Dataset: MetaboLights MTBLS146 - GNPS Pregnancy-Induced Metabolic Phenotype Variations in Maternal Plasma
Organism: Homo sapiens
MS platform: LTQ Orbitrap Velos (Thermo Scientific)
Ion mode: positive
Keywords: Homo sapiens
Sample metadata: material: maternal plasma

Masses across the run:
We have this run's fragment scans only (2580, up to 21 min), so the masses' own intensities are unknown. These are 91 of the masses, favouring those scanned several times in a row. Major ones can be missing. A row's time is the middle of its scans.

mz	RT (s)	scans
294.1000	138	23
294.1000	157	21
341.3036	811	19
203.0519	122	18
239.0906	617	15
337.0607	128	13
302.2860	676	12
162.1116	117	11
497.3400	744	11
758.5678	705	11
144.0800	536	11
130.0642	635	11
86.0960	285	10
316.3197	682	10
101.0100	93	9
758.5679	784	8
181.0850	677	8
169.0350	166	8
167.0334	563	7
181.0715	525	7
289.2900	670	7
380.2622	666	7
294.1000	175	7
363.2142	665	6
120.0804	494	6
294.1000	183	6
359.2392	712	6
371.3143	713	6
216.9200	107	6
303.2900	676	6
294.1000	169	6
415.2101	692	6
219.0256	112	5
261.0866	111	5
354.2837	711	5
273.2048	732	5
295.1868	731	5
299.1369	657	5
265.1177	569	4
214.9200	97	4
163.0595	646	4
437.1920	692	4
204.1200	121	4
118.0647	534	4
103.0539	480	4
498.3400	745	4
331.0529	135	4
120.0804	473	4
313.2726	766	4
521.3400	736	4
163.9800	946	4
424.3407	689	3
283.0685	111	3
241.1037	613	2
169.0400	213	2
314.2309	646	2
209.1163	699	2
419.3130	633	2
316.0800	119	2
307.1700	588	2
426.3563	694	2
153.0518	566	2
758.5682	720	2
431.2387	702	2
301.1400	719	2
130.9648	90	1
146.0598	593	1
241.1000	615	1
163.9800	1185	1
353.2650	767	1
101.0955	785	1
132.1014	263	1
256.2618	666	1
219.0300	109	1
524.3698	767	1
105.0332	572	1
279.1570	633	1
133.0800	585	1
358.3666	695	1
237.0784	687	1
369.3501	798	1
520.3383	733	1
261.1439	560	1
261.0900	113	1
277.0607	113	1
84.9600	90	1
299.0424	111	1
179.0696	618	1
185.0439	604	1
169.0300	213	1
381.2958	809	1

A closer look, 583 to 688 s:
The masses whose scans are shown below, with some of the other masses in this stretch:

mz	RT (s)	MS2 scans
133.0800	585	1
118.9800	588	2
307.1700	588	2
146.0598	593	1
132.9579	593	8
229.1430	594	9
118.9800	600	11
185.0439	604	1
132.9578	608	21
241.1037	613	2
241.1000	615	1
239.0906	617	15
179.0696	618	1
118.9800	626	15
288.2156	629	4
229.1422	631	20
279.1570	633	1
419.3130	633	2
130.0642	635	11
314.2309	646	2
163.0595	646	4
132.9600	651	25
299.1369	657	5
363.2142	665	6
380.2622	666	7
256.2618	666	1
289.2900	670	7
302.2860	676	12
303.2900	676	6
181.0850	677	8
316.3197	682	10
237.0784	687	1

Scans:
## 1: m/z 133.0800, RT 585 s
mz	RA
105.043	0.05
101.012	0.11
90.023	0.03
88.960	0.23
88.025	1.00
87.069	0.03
Best ion formula, uncertain: C5H13N2S+. A better scan would help confirm this. Much of the strong signal is not assigned to this ion.

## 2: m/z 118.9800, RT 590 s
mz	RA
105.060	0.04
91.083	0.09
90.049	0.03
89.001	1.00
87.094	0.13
Reads as inorganic or metal-containing ion. A better scan would help confirm this.

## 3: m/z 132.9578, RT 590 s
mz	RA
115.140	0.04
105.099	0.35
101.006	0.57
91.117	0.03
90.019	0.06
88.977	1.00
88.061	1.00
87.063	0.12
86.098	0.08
Reads as inorganic or metal-containing ion. A better scan would help confirm this.

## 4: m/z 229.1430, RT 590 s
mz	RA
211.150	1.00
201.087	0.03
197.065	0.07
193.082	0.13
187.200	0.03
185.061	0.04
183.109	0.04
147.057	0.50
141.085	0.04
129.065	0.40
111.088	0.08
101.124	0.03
Composition C12H21O4+; not identified further. A better scan would help confirm this. Much of the strong signal is not assigned to this ion.

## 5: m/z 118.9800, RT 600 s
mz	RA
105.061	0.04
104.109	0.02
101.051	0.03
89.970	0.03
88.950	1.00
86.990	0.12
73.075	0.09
Reads as inorganic or metal-containing ion.

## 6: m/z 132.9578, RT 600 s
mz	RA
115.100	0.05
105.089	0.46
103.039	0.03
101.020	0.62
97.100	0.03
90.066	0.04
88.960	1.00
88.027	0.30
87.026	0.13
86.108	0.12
Reads as inorganic or metal-containing ion. A better scan would help confirm this.

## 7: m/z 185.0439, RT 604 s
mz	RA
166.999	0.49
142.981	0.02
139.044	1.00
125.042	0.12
Best ion formula, uncertain: C8H9O5+. A better scan would help confirm this. Much of the strong signal is not assigned to this ion.

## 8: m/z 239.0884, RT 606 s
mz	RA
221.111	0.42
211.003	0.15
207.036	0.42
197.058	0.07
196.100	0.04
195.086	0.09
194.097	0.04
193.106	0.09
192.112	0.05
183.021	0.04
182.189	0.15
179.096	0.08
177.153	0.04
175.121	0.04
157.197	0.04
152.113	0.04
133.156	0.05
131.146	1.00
Reads as siloxane background ion. A better scan would help confirm this.

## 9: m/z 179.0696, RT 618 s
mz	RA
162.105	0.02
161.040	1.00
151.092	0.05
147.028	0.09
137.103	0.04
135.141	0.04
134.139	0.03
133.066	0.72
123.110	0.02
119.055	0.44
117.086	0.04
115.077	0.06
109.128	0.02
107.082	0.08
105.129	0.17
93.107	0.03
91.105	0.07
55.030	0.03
Best ion formula, uncertain: C10H11O3+. A better scan would help confirm this. Much of the strong signal is not assigned to this ion.

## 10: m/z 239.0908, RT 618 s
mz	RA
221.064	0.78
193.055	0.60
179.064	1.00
Best ion formula, uncertain: C12H15O5+. A better scan would help confirm this. Much of the strong signal is not assigned to this ion.

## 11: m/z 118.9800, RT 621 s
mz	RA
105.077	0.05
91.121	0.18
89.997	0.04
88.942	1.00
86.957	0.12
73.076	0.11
Reads as inorganic or metal-containing ion. A better scan would help confirm this.

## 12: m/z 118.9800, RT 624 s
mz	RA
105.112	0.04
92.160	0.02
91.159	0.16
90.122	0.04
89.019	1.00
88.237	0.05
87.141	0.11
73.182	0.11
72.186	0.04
Reads as inorganic or metal-containing ion. A better scan would help confirm this.

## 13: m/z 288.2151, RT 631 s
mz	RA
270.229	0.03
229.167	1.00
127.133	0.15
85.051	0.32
Best ion formula, uncertain: C15H30NO4+. A better scan would help confirm this.

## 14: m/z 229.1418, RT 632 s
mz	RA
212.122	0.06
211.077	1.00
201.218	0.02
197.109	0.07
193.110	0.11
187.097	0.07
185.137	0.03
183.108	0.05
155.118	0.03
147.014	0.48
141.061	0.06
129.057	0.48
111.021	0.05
Best ion formula, uncertain: C12H21O4+. A better scan would help confirm this. Much of the strong signal is not assigned to this ion.

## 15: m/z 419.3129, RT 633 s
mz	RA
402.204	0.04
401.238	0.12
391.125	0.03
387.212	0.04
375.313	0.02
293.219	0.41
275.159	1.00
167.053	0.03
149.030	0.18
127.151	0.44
Likely formula C26H42O4 ([M+H]+, ion C26H43O4+). Much of the strong signal is not assigned to this ion.

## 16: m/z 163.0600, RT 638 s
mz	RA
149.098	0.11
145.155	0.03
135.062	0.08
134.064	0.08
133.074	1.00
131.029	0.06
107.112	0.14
Best ion formula, uncertain: C6H11O5+. A better scan would help confirm this. Much of the strong signal is not assigned to this ion.

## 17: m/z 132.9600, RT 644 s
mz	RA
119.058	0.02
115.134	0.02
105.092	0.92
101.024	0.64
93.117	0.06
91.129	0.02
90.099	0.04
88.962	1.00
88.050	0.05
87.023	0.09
Reads as inorganic or metal-containing ion. A better scan would help confirm this.

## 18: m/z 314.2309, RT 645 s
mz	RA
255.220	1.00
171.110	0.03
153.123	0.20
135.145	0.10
Best ion formula, uncertain: C17H32NO4+. A better scan would help confirm this.

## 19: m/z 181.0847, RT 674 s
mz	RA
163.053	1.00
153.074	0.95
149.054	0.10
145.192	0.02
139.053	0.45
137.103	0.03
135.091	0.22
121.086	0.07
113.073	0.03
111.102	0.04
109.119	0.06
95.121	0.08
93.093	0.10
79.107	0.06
Best ion formula, uncertain: C10H13O3+. A better scan would help confirm this. Much of the strong signal is not assigned to this ion.

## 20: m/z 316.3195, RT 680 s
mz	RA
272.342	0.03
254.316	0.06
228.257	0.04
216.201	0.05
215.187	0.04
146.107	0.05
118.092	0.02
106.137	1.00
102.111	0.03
Best ion formula, uncertain: C19H42NO2+. A better scan would help confirm this. Much of the strong signal is not assigned to this ion.

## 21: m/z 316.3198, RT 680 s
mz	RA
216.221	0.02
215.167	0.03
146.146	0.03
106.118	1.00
Best ion formula, uncertain: C19H42NO2+. A better scan would help confirm this. Much of the strong signal is not assigned to this ion.

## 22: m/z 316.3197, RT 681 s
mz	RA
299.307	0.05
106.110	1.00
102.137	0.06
Best ion formula, uncertain: C19H42NO2+. A better scan would help confirm this. Much of the strong signal is not assigned to this ion.

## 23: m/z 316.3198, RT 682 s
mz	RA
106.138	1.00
Best ion formula, uncertain: C19H42NO2+. A better scan would help confirm this. Much of the strong signal is not assigned to this ion.

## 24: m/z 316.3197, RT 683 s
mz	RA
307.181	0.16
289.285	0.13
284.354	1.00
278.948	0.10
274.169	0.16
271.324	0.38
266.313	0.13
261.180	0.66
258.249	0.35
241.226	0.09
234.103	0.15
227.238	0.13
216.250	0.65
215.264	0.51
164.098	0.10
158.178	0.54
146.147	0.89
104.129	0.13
Best ion formula, uncertain: C19H42NO2+. A better scan would help confirm this. Much of the strong signal is not assigned to this ion.

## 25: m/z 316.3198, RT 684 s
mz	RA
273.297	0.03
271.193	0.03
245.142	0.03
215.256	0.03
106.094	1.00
Best ion formula, uncertain: C19H42NO2+. A better scan would help confirm this. Much of the strong signal is not assigned to this ion.

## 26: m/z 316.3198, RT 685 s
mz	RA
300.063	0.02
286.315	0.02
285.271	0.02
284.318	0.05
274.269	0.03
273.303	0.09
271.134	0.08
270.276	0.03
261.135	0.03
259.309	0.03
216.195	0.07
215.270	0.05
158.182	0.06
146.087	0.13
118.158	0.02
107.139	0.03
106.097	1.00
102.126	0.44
Best ion formula, uncertain: C19H42NO2+. A better scan would help confirm this. Much of the strong signal is not assigned to this ion.

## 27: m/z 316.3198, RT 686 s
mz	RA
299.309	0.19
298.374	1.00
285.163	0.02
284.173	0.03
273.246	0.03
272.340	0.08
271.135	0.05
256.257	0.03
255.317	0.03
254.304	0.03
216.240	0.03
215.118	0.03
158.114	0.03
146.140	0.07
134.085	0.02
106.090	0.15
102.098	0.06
Best ion formula, uncertain: C19H42NO2+. A better scan would help confirm this. Much of the strong signal is not assigned to this ion.

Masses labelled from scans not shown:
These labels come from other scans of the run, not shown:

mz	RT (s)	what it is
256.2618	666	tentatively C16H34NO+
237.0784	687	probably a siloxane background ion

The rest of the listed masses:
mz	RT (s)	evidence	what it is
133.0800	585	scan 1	tentatively C5H13N2S+ (the spectrum may be mixed)
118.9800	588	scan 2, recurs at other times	probably an inorganic or metal-containing ion (perhaps background, or a peak's tail)
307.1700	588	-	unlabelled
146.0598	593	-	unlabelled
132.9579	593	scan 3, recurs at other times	probably an inorganic or metal-containing ion (perhaps background, or a peak's tail)
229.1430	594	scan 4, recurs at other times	probably C12H21O4+ (the spectrum may be mixed) (perhaps background, or a peak's tail)
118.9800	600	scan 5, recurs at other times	probably an inorganic or metal-containing ion (perhaps background, or a peak's tail)
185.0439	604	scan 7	tentatively C8H9O5+ (the spectrum may be mixed)
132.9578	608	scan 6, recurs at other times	probably an inorganic or metal-containing ion (perhaps background, or a peak's tail)
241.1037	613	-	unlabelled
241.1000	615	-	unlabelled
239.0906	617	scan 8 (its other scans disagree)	probably a siloxane background ion
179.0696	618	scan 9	tentatively C10H11O3+ (the spectrum may be mixed)
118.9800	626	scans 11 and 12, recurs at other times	probably an inorganic or metal-containing ion (perhaps background, or a peak's tail)
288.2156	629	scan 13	tentatively C15H30NO4+
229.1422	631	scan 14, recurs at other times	tentatively C12H21O4+ (the spectrum may be mixed) (perhaps background, or a peak's tail)
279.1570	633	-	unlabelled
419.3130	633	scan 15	probably C26H42O4 [M+H]+ (the spectrum may be mixed)
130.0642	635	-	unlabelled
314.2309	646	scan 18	tentatively C17H32NO4+
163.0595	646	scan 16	tentatively C6H11O5+ (the spectrum may be mixed)
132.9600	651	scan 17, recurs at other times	probably an inorganic or metal-containing ion (perhaps background, or a peak's tail)
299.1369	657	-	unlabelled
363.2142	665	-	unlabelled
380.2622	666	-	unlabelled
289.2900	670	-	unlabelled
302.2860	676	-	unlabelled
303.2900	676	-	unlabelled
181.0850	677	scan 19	tentatively C10H13O3+ (the spectrum may be mixed)
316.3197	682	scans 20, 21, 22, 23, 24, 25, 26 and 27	tentatively C19H42NO2+ (the spectrum may be mixed)